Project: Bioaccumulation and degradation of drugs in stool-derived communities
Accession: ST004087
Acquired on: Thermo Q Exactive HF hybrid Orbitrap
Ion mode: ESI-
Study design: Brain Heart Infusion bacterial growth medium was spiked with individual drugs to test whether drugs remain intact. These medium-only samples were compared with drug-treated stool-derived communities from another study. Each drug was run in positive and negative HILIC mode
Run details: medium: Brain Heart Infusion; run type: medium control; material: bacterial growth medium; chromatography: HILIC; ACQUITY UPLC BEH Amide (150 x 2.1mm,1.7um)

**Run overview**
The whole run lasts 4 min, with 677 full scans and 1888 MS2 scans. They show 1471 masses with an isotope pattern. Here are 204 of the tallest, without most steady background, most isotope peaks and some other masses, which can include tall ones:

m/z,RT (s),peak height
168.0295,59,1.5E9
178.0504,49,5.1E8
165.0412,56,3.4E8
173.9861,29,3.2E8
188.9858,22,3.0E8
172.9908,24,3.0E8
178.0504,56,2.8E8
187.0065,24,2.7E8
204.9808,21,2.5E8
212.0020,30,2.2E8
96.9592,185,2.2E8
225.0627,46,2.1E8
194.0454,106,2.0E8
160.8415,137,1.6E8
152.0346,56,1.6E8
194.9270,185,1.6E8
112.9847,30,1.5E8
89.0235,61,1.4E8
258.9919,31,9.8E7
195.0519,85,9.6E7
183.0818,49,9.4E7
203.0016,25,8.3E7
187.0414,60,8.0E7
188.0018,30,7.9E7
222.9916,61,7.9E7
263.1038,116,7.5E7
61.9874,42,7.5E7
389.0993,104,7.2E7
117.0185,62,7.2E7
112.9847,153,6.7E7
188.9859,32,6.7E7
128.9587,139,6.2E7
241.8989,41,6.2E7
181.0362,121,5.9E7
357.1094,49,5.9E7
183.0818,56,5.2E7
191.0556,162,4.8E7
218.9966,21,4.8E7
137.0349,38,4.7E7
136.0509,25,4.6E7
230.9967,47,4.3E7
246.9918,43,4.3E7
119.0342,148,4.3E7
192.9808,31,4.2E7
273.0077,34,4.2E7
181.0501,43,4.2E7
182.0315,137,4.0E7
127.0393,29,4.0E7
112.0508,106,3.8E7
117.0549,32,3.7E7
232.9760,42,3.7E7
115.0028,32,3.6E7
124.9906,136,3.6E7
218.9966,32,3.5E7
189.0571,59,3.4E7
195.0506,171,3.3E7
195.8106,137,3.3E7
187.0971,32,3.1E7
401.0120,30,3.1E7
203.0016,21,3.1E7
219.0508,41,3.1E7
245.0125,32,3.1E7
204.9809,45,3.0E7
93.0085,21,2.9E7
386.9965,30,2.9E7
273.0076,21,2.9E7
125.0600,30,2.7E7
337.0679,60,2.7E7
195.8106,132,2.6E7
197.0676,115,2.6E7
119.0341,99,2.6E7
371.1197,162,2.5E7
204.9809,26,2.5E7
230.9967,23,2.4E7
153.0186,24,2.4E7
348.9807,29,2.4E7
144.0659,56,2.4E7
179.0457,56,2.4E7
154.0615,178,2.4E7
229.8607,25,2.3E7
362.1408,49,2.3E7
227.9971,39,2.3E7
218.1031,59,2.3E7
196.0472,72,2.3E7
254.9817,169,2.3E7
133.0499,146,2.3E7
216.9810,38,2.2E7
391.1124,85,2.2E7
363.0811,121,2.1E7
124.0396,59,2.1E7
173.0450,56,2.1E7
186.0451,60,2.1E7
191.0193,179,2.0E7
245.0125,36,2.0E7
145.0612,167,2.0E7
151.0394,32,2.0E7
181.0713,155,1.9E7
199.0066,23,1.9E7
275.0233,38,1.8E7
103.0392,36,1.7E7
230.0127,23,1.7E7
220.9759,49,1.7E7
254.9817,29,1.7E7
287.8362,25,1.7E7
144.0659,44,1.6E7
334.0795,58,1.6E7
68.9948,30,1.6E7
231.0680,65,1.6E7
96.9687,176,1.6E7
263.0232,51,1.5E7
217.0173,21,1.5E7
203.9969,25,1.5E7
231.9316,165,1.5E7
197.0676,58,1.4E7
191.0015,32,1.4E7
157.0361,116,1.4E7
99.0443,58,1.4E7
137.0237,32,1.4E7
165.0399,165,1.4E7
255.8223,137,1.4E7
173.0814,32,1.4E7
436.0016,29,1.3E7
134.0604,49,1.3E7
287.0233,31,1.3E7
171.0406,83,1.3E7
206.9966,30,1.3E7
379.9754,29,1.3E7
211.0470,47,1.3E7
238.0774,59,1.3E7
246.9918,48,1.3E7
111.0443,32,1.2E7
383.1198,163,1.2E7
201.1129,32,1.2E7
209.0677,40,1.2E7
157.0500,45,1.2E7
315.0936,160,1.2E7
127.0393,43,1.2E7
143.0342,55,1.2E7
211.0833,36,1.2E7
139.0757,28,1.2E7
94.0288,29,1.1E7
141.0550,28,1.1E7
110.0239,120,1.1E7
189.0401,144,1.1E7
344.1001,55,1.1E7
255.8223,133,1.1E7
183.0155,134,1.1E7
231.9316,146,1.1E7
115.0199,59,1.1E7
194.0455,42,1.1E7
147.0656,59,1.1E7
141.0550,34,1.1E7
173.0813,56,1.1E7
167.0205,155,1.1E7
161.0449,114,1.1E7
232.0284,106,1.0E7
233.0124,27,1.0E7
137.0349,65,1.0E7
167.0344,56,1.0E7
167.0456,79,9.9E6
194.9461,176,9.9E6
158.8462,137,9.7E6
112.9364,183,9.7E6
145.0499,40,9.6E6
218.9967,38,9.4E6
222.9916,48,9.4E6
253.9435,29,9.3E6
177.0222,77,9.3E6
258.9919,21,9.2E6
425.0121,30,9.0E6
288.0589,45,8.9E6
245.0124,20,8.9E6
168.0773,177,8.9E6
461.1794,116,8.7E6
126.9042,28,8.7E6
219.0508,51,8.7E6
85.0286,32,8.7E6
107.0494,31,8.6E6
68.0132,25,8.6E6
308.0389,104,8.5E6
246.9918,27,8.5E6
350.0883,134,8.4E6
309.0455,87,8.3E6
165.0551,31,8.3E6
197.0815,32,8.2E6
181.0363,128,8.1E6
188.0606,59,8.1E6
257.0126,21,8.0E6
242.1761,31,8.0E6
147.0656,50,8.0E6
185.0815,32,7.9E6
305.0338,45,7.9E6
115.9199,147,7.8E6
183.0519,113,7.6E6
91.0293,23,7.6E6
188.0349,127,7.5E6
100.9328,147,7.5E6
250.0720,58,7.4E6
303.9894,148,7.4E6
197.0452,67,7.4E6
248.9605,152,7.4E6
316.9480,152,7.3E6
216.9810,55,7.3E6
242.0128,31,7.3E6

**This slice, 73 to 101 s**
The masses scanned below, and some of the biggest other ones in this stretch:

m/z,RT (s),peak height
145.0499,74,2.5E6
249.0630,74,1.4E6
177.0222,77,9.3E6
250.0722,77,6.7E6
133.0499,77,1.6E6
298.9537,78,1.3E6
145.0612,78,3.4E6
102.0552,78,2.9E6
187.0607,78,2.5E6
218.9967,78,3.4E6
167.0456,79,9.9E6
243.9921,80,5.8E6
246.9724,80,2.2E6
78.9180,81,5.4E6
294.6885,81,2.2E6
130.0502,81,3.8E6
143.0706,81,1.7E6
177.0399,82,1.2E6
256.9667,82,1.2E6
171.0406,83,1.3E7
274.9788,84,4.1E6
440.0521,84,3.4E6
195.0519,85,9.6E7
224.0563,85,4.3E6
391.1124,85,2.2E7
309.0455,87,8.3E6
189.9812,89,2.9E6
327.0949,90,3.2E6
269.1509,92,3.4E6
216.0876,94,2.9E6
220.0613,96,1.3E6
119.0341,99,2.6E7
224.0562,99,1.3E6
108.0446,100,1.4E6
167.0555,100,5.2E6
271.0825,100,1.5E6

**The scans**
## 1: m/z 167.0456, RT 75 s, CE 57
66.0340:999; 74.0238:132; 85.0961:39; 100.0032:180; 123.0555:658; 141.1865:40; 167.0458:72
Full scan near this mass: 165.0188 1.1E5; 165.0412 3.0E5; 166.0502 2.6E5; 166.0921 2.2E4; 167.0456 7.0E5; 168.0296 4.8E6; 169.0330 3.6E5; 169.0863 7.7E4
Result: Tentatively 2-(1H-pyrrole-2-carbonylamino)acetic acid, O=C(O)CNC(=O)c1ccc[nH]1 (C7H8N2O3, [M-H]-). (p = 0.53). Likely class: Carboxylic acids and derivatives.
Peak assignments: 66.0340 = C4H4N-; 74.0238 = C2H4NO2-; 100.0032 = C3H2NO3-; 123.0555 = C6H7N2O-; 167.0458 = C7H7N2O3- precursor
Possible structures for C7H8N2O3 [M-H]- (probability): 53% 2-(1H-pyrrole-2-carbonylamino)acetic acid, O=C(O)CNC(=O)c1ccc[nH]1; 47% not listed

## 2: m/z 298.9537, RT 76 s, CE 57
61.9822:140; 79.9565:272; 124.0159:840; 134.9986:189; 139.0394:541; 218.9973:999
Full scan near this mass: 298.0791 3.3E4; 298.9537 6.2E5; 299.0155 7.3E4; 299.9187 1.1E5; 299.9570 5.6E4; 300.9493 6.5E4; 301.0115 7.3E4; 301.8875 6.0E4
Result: Neutral losses: SO3 to 218.9973. Ranked ion formulas (unconfirmed): C7H7O9S2- 0.26; C7H9O7P2S- 0.12.

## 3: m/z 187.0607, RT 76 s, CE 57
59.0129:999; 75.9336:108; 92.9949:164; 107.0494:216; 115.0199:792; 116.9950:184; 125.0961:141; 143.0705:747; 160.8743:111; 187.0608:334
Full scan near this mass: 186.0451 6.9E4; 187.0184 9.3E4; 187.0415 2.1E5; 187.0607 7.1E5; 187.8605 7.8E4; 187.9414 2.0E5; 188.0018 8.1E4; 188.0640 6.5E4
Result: Best ion formula, uncertain: C8H11O5-. (p = 0.85).
Peak assignments: 59.0129 = C2H3O2-; 107.0494 = C7H7O-; 143.0705 = C7H11O3-; 187.0608 = C8H11O5- precursor
Possible structures for C8H12O5 [M-H]- (probability): 16% 2-[(2S,5R)-5-(carboxymethyl)oxolan-2-yl]acetic acid, O=C(O)CC1CCC(CC(=O)O)O1; 84% not listed

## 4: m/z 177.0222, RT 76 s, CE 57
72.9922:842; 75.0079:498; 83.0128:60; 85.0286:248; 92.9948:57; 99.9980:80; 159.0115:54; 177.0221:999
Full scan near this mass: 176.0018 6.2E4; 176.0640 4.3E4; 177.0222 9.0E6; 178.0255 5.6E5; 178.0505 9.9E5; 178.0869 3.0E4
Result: Tentatively 2,3-dihydroxy-5-methylthio-4-pentenoic acid, CSC=CC(O)C(O)C(=O)O (C6H10O4S, [M-H]-). (p = 0.55).
Peak assignments: 72.9922 = C2HO3-; 75.0079 = C2H3O3-; 83.0128 = C4H3O2-; 85.0286 = C4H5O2-; 159.0115 = C6H7O3S-; 177.0221 = C6H9O4S- precursor
Possible structures for C6H10O4S [M-H]- (probability): 55% 2,3-dihydroxy-5-methylthio-4-pentenoic acid, CSC=CC(O)C(O)C(=O)O; 4% 3-hydroxy-5-methylsulfanyloxolane-2-carboxylic acid, CSC1CC(O)C(C(=O)O)O1; 41% not listed

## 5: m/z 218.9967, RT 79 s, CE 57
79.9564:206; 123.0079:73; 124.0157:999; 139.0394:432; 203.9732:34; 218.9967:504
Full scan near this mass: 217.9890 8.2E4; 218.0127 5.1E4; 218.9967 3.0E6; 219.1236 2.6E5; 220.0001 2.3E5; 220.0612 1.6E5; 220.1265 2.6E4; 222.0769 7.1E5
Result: The ion is C7H7O6S-. (p = 1.00). Likely class: Organic sulfuric acids and derivatives.
Peak assignments: 139.0394 = C7H7O3-; 218.9967 = C7H7O6S- precursor

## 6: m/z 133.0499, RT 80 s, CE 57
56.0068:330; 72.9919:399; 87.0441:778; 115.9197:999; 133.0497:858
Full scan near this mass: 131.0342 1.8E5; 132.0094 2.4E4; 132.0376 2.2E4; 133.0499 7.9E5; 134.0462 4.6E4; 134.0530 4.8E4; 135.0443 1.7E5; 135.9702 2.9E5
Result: Best ion formula, uncertain: C5H9O4-.

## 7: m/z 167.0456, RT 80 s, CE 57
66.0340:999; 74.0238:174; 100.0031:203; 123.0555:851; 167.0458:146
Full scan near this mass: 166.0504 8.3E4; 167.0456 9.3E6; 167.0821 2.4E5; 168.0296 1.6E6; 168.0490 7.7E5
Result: The ion is C7H7N2O3-. (p = 1.00). Likely class: Carboxylic acids and derivatives.
Peak assignments: 66.0340 = C4H4N-; 74.0238 = C2H4NO2-; 100.0031 = C3H2NO3-; 123.0555 = C6H7N2O-; 167.0458 = C7H7N2O3- precursor

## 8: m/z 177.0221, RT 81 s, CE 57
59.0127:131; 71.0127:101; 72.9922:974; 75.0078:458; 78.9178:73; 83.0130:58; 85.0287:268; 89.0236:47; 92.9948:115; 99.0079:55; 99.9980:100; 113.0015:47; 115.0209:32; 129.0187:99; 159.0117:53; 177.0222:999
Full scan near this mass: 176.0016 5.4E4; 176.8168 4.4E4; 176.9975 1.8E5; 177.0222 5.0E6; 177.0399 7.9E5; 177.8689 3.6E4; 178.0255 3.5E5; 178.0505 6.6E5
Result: Tentatively 2,3-dihydroxy-5-methylthio-4-pentenoic acid, CSC=CC(O)C(O)C(=O)O (C6H10O4S, [M-H]-). (p = 0.53).
Peak assignments: 59.0127 = C2H3O2-; 71.0127 = C3H3O2-; 72.9922 = C2HO3-; 75.0078 = C2H3O3-; 83.0130 = C4H3O2-; 85.0287 = C4H5O2-; 89.0236 = C3H5O3-; 99.0079 = C4H3O3-; 129.0187 = C5H5O4-; 159.0117 = C6H7O3S-; 177.0222 = C6H9O4S- precursor
Possible structures for C6H10O4S [M-H]- (probability): 53% 2,3-dihydroxy-5-methylthio-4-pentenoic acid, CSC=CC(O)C(O)C(=O)O; 4% 3-hydroxy-5-methylsulfanyloxolane-2-carboxylic acid, CSC1CC(O)C(C(=O)O)O1; 43% not listed

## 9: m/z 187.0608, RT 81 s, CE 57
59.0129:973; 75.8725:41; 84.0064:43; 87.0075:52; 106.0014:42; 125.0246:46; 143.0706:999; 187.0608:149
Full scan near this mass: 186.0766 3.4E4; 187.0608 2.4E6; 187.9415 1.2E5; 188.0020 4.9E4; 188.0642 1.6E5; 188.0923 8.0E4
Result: The ion is C8H11O5-. (p = 0.95).
Peak assignments: 59.0129 = C2H3O2-; 87.0075 = C3H3O3-; 125.0246 = C6H5O3-; 143.0706 = C7H11O3-; 187.0608 = C8H11O5- precursor
Possible structures for C8H12O5 [M-H]- (probability): 16% 2-[(2S,5R)-5-(carboxymethyl)oxolan-2-yl]acetic acid, O=C(O)CC1CCC(CC(=O)O)O1; 4% 3-ethyl-2-oxohexanedioic acid, CCC(CCC(=O)O)C(=O)C(=O)O; 80% not listed

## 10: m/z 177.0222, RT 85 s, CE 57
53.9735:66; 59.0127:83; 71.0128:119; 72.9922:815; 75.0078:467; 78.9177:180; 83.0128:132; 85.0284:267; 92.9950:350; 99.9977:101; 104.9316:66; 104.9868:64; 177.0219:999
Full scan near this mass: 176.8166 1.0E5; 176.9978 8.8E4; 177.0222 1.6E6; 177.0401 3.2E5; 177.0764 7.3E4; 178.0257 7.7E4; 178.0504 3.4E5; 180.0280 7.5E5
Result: Tentatively 2,3-dihydroxy-5-methylthio-4-pentenoic acid, CSC=CC(O)C(O)C(=O)O (C6H10O4S, [M-H]-). (p = 0.60).
Peak assignments: 59.0127 = C2H3O2-; 71.0128 = C3H3O2-; 72.9922 = C2HO3-; 75.0078 = C2H3O3-; 83.0128 = C4H3O2-; 85.0284 = C4H5O2-; 177.0219 = C6H9O4S- precursor
Possible structures for C6H10O4S [M-H]- (probability): 60% 2,3-dihydroxy-5-methylthio-4-pentenoic acid, CSC=CC(O)C(O)C(=O)O; 40% not listed

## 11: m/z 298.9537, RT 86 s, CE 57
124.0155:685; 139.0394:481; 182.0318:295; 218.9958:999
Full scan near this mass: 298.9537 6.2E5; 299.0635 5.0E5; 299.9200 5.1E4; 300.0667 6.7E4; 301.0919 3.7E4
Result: Best ion formula, uncertain: C7H7O9S2-. (p = 0.58).
Peak assignments: 139.0394 = C7H7O3-; 218.9958 = C7H7O6S-

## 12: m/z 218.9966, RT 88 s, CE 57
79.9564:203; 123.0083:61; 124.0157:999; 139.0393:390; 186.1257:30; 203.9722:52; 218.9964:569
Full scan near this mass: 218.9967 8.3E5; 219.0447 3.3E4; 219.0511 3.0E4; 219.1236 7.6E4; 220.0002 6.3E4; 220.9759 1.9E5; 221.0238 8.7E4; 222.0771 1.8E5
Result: The ion is C7H7O6S-. (p = 1.00). Likely class: Organic sulfuric acids and derivatives.
Peak assignments: 139.0393 = C7H7O3-; 218.9964 = C7H7O6S- precursor

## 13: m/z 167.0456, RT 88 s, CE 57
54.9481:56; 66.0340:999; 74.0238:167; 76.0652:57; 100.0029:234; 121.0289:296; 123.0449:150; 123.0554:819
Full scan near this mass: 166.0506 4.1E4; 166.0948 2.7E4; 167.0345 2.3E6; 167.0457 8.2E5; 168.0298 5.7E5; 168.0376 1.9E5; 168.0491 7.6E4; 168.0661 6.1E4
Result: The ion is C7H7N2O3-. (p = 1.00). Likely class: Carboxylic acids and derivatives.
Peak assignments: 66.0340 = C4H4N-; 74.0238 = C2H4NO2-; 100.0029 = C3H2NO3-; 123.0554 = C6H7N2O-

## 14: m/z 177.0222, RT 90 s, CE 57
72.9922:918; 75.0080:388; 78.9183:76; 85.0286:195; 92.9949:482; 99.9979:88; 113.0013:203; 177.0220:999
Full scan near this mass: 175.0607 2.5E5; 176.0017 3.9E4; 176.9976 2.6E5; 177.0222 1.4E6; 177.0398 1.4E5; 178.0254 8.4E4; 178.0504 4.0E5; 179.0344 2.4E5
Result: Tentatively 2,3-dihydroxy-5-methylthio-4-pentenoic acid, CSC=CC(O)C(O)C(=O)O (C6H10O4S, [M-H]-). (p = 0.62).
Peak assignments: 72.9922 = C2HO3-; 75.0080 = C2H3O3-; 85.0286 = C4H5O2-; 177.0220 = C6H9O4S- precursor
Possible structures for C6H10O4S [M-H]- (probability): 62% 2,3-dihydroxy-5-methylthio-4-pentenoic acid, CSC=CC(O)C(O)C(=O)O; 38% not listed

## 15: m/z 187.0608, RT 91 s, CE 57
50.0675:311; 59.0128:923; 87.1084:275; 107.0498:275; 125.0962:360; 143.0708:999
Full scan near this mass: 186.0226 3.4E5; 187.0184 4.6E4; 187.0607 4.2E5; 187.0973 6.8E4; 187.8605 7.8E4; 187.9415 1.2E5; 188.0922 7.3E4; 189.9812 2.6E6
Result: Likely formula C8H12O5 ([M-H]-, ion C8H11O5-). (p = 0.91).
Peak assignments: 59.0128 = C2H3O2-; 107.0498 = C7H7O-; 143.0708 = C7H11O3-

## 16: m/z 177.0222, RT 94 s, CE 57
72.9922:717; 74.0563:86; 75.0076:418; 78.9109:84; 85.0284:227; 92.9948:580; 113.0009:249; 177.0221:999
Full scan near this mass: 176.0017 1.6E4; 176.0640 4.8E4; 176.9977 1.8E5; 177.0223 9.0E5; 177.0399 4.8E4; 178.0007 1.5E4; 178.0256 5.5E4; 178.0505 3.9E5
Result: Tentatively 2,3-dihydroxy-5-methylthio-4-pentenoic acid, CSC=CC(O)C(O)C(=O)O (C6H10O4S, [M-H]-). (p = 0.62).
Peak assignments: 72.9922 = C2HO3-; 75.0076 = C2H3O3-; 85.0284 = C4H5O2-; 177.0221 = C6H9O4S- precursor
Possible structures for C6H10O4S [M-H]- (probability): 62% 2,3-dihydroxy-5-methylthio-4-pentenoic acid, CSC=CC(O)C(O)C(=O)O; 38% not listed

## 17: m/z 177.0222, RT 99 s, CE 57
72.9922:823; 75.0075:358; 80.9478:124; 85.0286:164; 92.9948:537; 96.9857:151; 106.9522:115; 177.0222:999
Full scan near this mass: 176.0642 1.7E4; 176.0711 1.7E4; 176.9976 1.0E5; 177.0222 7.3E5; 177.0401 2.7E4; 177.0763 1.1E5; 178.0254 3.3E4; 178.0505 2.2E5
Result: Tentatively 2,3-dihydroxy-5-methylthio-4-pentenoic acid, CSC=CC(O)C(O)C(=O)O (C6H10O4S, [M-H]-). (p = 0.61).
Peak assignments: 72.9922 = C2HO3-; 75.0075 = C2H3O3-; 85.0286 = C4H5O2-; 177.0222 = C6H9O4S- precursor
Possible structures for C6H10O4S [M-H]- (probability): 61% 2,3-dihydroxy-5-methylthio-4-pentenoic acid, CSC=CC(O)C(O)C(=O)O; 39% not listed

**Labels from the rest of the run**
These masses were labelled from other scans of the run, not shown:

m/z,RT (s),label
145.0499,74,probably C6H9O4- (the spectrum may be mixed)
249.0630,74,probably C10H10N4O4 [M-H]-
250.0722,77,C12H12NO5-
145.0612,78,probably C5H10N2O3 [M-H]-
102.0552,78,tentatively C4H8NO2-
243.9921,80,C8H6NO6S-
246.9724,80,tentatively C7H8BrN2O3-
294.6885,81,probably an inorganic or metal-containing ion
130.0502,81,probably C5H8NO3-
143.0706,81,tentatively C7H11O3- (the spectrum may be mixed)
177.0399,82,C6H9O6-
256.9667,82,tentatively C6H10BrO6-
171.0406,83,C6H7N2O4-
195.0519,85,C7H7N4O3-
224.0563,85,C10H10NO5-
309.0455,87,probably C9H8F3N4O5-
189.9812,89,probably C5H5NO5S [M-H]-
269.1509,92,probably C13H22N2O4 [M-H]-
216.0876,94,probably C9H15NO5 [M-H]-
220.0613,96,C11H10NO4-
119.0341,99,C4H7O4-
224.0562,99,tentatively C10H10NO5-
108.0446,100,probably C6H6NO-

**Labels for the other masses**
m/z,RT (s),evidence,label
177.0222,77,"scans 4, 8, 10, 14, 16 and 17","tentatively 2,3-dihydroxy-5-methylthio-4-pentenoic acid, C6H10O4S [M-H]-"
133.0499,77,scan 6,tentatively C5H9O4-
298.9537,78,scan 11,tentatively C7H7O9S2-
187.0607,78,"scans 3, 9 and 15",probably C8H12O5 [M-H]-
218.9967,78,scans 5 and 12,C7H7O6S-
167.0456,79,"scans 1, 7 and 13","tentatively 2-(1H-pyrrole-2-carbonylamino)acetic acid, C7H8N2O3 [M-H]-"
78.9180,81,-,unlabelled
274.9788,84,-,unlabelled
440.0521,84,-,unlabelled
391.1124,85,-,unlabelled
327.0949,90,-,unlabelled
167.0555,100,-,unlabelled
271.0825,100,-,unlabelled